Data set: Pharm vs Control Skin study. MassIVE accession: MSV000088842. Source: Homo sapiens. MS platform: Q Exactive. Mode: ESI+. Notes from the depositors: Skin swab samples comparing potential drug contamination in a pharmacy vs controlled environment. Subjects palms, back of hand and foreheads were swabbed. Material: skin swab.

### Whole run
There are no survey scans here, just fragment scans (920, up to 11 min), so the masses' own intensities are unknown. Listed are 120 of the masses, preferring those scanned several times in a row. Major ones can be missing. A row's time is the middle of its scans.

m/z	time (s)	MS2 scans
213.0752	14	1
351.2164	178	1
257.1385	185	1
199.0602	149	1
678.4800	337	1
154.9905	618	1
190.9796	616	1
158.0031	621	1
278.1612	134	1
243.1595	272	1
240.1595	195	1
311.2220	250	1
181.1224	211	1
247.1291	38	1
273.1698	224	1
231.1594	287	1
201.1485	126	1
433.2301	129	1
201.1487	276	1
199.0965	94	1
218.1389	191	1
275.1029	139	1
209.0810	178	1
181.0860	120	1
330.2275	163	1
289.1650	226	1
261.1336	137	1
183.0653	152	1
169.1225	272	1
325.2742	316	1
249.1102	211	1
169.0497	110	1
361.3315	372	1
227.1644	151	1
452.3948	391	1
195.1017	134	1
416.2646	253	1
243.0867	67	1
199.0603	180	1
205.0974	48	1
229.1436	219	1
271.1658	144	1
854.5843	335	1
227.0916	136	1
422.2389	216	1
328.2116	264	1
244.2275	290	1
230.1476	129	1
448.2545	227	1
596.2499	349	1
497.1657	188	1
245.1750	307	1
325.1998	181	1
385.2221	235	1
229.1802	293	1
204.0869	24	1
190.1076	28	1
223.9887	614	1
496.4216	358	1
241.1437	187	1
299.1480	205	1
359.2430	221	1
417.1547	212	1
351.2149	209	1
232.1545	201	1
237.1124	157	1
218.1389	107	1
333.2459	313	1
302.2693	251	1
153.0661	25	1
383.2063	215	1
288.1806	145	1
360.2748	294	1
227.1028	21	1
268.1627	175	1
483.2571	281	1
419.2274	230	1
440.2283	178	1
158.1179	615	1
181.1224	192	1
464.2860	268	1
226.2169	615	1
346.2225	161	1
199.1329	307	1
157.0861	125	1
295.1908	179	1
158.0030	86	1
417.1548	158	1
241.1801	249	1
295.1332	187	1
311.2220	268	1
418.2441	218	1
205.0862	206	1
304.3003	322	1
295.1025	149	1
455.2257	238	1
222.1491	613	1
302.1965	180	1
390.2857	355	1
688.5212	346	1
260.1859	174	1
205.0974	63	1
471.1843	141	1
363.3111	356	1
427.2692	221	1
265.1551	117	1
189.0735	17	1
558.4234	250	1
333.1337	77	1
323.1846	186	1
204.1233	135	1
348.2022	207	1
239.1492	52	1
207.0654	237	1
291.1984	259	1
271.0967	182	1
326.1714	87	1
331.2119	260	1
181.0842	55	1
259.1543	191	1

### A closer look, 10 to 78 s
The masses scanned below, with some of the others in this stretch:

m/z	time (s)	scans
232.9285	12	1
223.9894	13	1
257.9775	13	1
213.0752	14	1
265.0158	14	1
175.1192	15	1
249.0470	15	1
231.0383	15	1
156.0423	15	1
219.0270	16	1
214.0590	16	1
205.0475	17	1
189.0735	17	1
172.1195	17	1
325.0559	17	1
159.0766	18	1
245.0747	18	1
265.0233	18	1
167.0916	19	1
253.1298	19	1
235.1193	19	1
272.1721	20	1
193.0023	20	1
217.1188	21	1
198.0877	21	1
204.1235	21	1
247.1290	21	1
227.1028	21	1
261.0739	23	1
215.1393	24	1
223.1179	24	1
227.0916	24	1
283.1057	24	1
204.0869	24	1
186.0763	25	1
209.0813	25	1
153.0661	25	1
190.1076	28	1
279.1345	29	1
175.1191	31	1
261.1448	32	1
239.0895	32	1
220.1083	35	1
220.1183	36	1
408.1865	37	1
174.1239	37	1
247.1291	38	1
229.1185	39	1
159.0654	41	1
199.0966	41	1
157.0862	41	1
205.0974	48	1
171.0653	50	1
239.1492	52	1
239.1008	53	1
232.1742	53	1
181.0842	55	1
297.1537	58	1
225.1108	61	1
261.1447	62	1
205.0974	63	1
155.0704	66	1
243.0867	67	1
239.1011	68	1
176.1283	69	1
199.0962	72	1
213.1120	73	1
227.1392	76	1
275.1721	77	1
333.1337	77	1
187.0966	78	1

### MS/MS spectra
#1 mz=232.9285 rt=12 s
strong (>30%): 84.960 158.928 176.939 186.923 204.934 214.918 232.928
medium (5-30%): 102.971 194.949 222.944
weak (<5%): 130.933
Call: Likely inorganic or metal-containing ion.

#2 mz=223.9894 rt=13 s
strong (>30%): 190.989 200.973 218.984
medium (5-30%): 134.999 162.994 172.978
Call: Likely metal adduct ion.

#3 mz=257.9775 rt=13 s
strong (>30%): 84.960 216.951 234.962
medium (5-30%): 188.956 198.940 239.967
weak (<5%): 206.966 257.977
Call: Likely inorganic or metal-containing ion.

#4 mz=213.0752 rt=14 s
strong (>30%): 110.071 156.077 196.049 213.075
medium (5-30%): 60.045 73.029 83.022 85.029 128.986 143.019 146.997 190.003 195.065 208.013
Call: [M+K]+ of C6H14N4O2, probably Arginine, NC(N)=NCCCC(N)C(=O)O. This ion alone may not settle the call.
Peak formulas, by exact mass: m/z 213.075 C6H14KN4O2+ precursor; m/z 196.049 C6H11KN3O2+; m/z 195.065 C6H12KN4O+; m/z 156.077 C6H10N3O2+; m/z 110.071 C5H8N3+; m/z 85.029 C4H5O2+; m/z 73.029 C3H5O2+; m/z 60.045 C2H6NO+

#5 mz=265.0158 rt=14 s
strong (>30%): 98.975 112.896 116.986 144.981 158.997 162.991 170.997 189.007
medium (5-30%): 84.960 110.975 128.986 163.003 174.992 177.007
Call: Likely calcium adduct ion: CaC12H10O3Na+.

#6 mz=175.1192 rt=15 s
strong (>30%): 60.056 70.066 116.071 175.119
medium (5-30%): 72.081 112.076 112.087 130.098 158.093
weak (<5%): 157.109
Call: Comes out with scan 4, and together they fit one molecule, C6H14N4O2, as [M+K]+ there and [M+H]+ here. Arginine, C6H14N4O2, [M+H]+, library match (level 2). SMILES C(CNC(=N)N)CC(N)C(=O)O. Class: Organic acids and derivatives / Carboxylic acids and derivatives.
Peak formulas, by exact mass: m/z 175.119 C6H15N4O2+ precursor; m/z 158.093 C6H12N3O2+; m/z 157.109 C6H13N4O+; m/z 130.098 C5H12N3O+; m/z 116.071 C5H10NO2+ from *CCCC(N)C(=O)O; m/z 112.087 C5H10N3+; m/z 72.081 C4H10N+; m/z 70.066 C4H8N+

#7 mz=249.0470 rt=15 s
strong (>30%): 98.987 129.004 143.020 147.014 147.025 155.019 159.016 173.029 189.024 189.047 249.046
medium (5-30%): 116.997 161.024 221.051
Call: Losses from the precursor: CO to 221.051.

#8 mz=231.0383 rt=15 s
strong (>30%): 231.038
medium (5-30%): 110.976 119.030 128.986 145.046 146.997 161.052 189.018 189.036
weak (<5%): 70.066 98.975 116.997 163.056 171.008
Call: Unknown.

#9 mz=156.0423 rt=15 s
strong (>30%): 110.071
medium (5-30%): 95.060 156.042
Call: Unassigned.

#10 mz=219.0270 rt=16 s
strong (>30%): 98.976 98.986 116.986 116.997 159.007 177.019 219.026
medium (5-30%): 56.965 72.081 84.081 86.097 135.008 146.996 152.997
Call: Unassigned.

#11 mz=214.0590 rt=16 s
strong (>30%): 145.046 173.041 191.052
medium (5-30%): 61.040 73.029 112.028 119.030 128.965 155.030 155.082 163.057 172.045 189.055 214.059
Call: Tentative composition C6H13KN3O3+. This ion alone may not settle the call. Some main peaks are unassigned, so the spectrum may be mixed.

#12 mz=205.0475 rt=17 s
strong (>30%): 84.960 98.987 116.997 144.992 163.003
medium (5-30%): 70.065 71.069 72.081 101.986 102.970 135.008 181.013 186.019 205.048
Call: Low-mass fragments fit 72.081 C4H10N+, 70.065 C4H8N+.

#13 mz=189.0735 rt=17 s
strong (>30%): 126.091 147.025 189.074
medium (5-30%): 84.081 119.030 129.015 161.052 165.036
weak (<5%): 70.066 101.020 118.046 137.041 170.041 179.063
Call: Low-mass fragments fit 84.081 C5H10N+, 70.066 C4H8N+. Often a marker: 84.081 (lysine or pipecolate immonium); isomers are possible.

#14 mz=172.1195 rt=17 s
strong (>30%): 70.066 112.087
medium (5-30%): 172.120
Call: The ion is C6H14N5O+.
Peak formulas, by exact mass: m/z 172.120 C6H14N5O+ precursor; m/z 112.087 C5H10N3+; m/z 70.066 C4H8N+

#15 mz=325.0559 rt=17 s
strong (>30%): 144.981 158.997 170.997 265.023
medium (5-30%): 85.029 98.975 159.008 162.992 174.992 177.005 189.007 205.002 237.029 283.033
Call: Low-mass fragments fit 85.029 C4H5O2+.

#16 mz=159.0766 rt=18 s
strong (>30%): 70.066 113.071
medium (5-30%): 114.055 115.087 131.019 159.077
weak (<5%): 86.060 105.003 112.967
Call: Ion C6H11N2O3+, likely [M+H]+ of C6H10N2O3; structure open.
Peak formulas, by exact mass: m/z 159.077 C6H11N2O3+ precursor; m/z 115.087 C5H11N2O+; m/z 114.055 C5H8NO2+; m/z 113.071 C5H9N2O+; m/z 86.060 C4H8NO+; m/z 70.066 C4H8N+

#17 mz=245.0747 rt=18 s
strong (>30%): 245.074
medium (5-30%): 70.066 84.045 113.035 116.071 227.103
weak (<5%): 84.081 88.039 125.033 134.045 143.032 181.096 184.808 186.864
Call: Low-mass fragments fit 116.071 C5H10NO2+, 88.039 C3H6NO2+, 84.045 C4H6NO+. Often a marker: 84.045 (glutamate or glutamine fragment); isomers are possible.

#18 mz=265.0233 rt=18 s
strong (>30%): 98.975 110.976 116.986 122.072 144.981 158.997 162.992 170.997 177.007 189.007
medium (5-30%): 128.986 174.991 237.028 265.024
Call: Likely calcium adduct ion: CaC7H13O8+.

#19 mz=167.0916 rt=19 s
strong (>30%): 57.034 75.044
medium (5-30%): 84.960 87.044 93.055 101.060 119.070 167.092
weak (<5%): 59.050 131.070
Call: [M+H]+ of C6H14O5, probably Diglycerol, OCC(O)COCC(O)CO.
Structure candidates for C6H14O5 [M+H]+, most likely first: 0.72 Diglycerol, OCC(O)COCC(O)CO; 0.28 none of these
Peak formulas, by exact mass: m/z 167.092 C6H15O5+ precursor; m/z 131.070 C6H11O3+; m/z 119.070 C5H11O3+; m/z 101.060 C5H9O2+; m/z 93.055 C3H9O3+; m/z 87.044 C4H7O2+; m/z 75.044 C3H7O2+; m/z 59.050 C3H7O+; m/z 57.034 C3H5O+

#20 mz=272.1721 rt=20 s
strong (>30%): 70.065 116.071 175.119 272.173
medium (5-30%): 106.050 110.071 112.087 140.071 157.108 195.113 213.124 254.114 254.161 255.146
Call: Ion C11H22N5O3+, likely [M+H]+ of C11H21N5O3; structure open. Likely class: Carboxylic acids and derivatives.
Structure candidates for C11H21N5O3 [M+H]+, most likely first: 0.40 NC(N)=NCCCC(N)C(=O)N1CCCC1C(=O)O; 0.07 Prolylarginine, N=C(N)NCCCC(NC(=O)C1CCCN1)C(=O)O; 0.53 none of these
Peak formulas, by exact mass: m/z 272.173 C11H22N5O3+ precursor; m/z 255.146 C11H19N4O3+; m/z 254.161 C11H20N5O2+; m/z 213.124 C10H17N2O3+; m/z 195.113 C10H15N2O2+; m/z 175.119 C6H15N4O2+; m/z 157.108 C6H13N4O+; m/z 140.071 C7H10NO2+; m/z 116.071 C5H10NO2+; m/z 112.087 C5H10N3+; m/z 110.071 C5H8N3+; m/z 106.050 C3H8NO3+; m/z 70.065 C4H8N+

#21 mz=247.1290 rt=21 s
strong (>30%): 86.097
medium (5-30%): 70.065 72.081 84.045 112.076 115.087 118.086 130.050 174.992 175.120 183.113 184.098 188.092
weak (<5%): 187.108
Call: Ion C10H19N2O5+, likely [M+H]+ of C10H18N2O5; structure open. Likely class: Carboxylic acids and derivatives.
Structure candidates for C10H18N2O5 [M+H]+, most likely first: 0.14 Ile-Asp, CCC(C)C(N)C(=O)NC(CC(=O)O)C(=O)O; 0.12 Leu-Asp, CC(C)CC(N)C(=O)NC(CC(=O)O)C(=O)O; 0.03 Asp-Ile, CCC(C)C(NC(=O)C(N)CC(=O)O)C(=O)O; 0.71 none of these
Peak formulas, by exact mass: m/z 188.092 C8H14NO4+; m/z 187.108 C8H15N2O3+; m/z 184.098 C9H14NO3+; m/z 183.113 C9H15N2O2+; m/z 130.050 C5H8NO3+; m/z 118.086 C5H12NO2+; m/z 115.087 C5H11N2O+; m/z 112.076 C6H10NO+; m/z 86.097 C5H12N+; m/z 84.045 C4H6NO+; m/z 72.081 C4H10N+; m/z 70.065 C4H8N+

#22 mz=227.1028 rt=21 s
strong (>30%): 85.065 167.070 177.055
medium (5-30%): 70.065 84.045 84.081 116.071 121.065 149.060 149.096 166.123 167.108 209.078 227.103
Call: The ion is C10H15N2O4+.
Peak formulas, by exact mass: m/z 227.103 C10H15N2O4+ precursor; m/z 167.070 C9H11O3+; m/z 149.060 C9H9O2+; m/z 121.065 C8H9O+; m/z 116.071 C5H10NO2+; m/z 85.065 C5H9O+; m/z 84.081 C5H10N+; m/z 84.045 C4H6NO+; m/z 70.065 C4H8N+

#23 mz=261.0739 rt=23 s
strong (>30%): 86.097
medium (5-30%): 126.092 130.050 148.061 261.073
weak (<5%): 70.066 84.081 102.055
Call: Low-mass fragments fit 148.061 C5H10NO4+, 130.050 C5H8NO3+, 126.092 C7H12NO+, 86.097 C5H12N+. Often a marker: 86.097 (leucine or isoleucine immonium); isomers are possible.

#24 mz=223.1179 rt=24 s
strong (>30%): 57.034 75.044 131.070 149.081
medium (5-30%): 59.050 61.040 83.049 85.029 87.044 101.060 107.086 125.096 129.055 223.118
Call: Ion C9H19O6+, likely [M+H]+ of C9H18O6; structure open.
Structure candidates for C9H18O6 [M+H]+, most likely first: 0.16 OCC(O)COCC1COC(CO)CO1; 0.07 OCC(O)COCC(O)COCC1CO1 (in silico); 0.07 3-[3-hydroxy-2-(oxiran-2-ylmethoxy)propoxy]propane-1,2-diol, OCC(O)COCC(CO)OCC1CO1; 0.04 OCC(O)COCC1COCC(CO)O1; 0.66 none of these
Peak formulas, by exact mass: m/z 223.118 C9H19O6+ precursor; m/z 149.081 C6H13O4+; m/z 131.070 C6H11O3+; m/z 129.055 C6H9O3+; m/z 125.096 C8H13O+; m/z 107.086 C8H11+; m/z 101.060 C5H9O2+; m/z 87.044 C4H7O2+; m/z 85.029 C4H5O2+; m/z 83.049 C5H7O+; m/z 75.044 C3H7O2+; m/z 59.050 C3H7O+; m/z 57.034 C3H5O+

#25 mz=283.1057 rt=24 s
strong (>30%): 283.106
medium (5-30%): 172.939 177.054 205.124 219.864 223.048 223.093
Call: Ion C14H16N2NaO3+, likely [M+Na]+ of C14H16N2O3; structure open.
Peak formulas, by exact mass: m/z 283.106 C14H16N2NaO3+ precursor; m/z 223.048 C11H8N2NaO2+; m/z 177.054 C10H9O3+

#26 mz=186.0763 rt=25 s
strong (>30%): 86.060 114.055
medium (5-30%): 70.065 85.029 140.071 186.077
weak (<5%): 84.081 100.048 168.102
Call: Ion C8H12NO4+, likely [M+H]+ of C8H11NO4; structure open.
Peak formulas, by exact mass: m/z 186.077 C8H12NO4+ precursor; m/z 140.071 C7H10NO2+; m/z 114.055 C5H8NO2+; m/z 86.060 C4H8NO+; m/z 85.029 C4H5O2+; m/z 84.081 C5H10N+; m/z 70.065 C4H8N+

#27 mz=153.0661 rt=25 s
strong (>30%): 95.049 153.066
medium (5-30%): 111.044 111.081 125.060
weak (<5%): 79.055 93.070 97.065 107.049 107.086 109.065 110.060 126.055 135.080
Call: Ion C7H9N2O2+, likely [M+H]+ of C7H8N2O2; structure open.
Structure candidates for C7H8N2O2 [M+H]+, most likely first: 0.26 N1-Methyl-2-pyridone-5-carboxamide, Cn1cc(C(N)=O)ccc1=O; 0.74 none of these
Peak formulas, by exact mass: m/z 153.066 C7H9N2O2+ precursor; m/z 126.055 C6H8NO2+; m/z 111.044 C6H7O2+; m/z 110.060 C6H8NO+; m/z 97.065 C6H9O+; m/z 95.049 C6H7O+; m/z 79.055 C6H7+

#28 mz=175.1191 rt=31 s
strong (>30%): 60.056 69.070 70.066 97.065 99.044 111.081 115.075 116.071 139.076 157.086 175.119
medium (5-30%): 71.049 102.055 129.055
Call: Ion C6H15N4O2+, likely [M+H]+ of C6H14N4O2; structure open.
Structure candidates for C6H14N4O2 [M+H]+, most likely first: 0.31 Arginine, NC(N)=NCCCC(N)C(=O)O; 0.69 none of these
Peak formulas, by exact mass: m/z 175.119 C6H15N4O2+ precursor; m/z 116.071 C5H10NO2+; m/z 102.055 C4H8NO2+; m/z 71.049 C4H7O+; m/z 70.066 C4H8N+

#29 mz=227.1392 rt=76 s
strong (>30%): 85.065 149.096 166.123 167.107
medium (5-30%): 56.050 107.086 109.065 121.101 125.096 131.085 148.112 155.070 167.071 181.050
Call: Ion C11H19N2O3+, likely [M+H]+ of C11H18N2O3; structure open.
Peak formulas, by exact mass: m/z 167.107 C10H15O2+; m/z 167.071 C9H11O3+; m/z 166.123 C10H16NO+; m/z 155.070 C8H11O3+; m/z 149.096 C10H13O+; m/z 148.112 C10H14N+; m/z 131.085 C10H11+; m/z 125.096 C8H13O+; m/z 121.101 C9H13+; m/z 109.065 C7H9O+; m/z 107.086 C8H11+; m/z 85.065 C5H9O+; m/z 56.050 C3H6N+

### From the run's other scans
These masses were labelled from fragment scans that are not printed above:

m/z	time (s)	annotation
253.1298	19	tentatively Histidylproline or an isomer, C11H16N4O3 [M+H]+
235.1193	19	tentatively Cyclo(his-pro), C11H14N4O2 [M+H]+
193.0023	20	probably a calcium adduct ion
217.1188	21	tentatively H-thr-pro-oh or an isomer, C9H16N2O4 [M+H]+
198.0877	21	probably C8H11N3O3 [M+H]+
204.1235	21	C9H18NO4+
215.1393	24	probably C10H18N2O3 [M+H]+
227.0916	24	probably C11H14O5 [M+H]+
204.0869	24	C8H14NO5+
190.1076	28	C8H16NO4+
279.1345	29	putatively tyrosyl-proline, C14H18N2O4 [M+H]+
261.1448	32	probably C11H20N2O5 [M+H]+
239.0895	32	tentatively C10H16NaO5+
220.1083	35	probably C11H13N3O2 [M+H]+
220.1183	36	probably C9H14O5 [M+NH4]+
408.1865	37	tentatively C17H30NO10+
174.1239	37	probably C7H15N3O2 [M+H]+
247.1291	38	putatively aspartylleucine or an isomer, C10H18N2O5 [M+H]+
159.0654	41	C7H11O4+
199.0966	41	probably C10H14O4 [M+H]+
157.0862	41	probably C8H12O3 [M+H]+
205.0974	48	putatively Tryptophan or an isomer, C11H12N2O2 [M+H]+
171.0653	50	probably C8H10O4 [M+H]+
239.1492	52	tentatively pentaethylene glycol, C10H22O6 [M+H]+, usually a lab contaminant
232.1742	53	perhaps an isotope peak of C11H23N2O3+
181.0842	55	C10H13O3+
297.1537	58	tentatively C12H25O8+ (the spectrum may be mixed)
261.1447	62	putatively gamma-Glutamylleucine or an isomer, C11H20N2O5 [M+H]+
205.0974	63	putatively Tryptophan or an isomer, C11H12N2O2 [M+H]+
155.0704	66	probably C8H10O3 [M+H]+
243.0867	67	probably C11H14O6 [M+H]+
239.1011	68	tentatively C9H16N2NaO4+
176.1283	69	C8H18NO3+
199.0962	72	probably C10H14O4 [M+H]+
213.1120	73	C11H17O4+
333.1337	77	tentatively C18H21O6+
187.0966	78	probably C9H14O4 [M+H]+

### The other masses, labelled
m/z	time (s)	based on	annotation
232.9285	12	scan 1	probably an inorganic or metal-containing ion
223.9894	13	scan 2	probably a metal adduct ion
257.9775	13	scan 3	probably an inorganic or metal-containing ion
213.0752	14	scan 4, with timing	probably [M+K]+ of the molecule that gives 175.1192 (putatively Arginine)
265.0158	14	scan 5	probably a calcium adduct ion
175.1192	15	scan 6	putatively Arginine, C6H14N4O2 [M+H]+
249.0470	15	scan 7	unknown
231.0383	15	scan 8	unknown
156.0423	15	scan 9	unknown
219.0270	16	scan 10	unknown
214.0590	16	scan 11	tentatively C6H13KN3O3+ (the spectrum may be mixed)
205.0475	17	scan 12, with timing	probably [M+K]+ of the molecule that gives 167.0916 (likely Diglycerol)
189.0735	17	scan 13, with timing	probably [M+Na]+ of the molecule that gives 167.0916 (likely Diglycerol)
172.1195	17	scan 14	C6H14N5O+
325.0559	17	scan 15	unknown
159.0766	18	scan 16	probably C6H10N2O3 [M+H]+
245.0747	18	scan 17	unknown
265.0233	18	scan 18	probably a calcium adduct ion
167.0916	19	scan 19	likely Diglycerol, C6H14O5 [M+H]+
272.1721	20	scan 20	probably C11H21N5O3 [M+H]+
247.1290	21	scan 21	probably C10H18N2O5 [M+H]+
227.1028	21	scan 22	C10H15N2O4+
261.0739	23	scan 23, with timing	probably [M+K]+ of the molecule that gives 223.1179 (C9H18O6)
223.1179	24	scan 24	probably C9H18O6 [M+H]+
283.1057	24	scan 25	probably C14H16N2O3 [M+Na]+
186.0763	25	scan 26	probably C8H11NO4 [M+H]+
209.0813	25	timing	probably [M+H-H2O]+ of the molecule that gives 227.0916 (C11H14O5)
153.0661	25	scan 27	probably C7H8N2O2 [M+H]+
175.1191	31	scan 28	probably C6H14N4O2 [M+H]+
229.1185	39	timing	probably [M+H-H2O]+ of the molecule that gives 247.1291 (putatively aspartylleucine or an isomer)
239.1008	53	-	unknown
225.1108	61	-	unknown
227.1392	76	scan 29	probably C11H18N2O3 [M+H]+
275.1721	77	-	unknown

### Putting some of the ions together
- At 15 s, 2 masses probably come from one molecule, putatively Arginine (C6H14N4O2): 175.1192 [M+H]+ and 213.0752 [M+K]+.
- At 19 s, 3 masses probably come from one molecule, likely Diglycerol (C6H14O5): 167.0916 [M+H]+, 189.0735 [M+Na]+ and 205.0475 [M+K]+.
- At 24 s, 2 masses probably come from one molecule, C9H18O6: 223.1179 [M+H]+ and 261.0739 [M+K]+.
- At 24 s, 2 masses probably come from one molecule, C11H14O5: 227.0916 [M+H]+ and 209.0813 [M+H-H2O]+.
- At 38 s, 2 masses probably come from one molecule, putatively aspartylleucine or an isomer (C10H18N2O5): 247.1291 [M+H]+ and 229.1185 [M+H-H2O]+.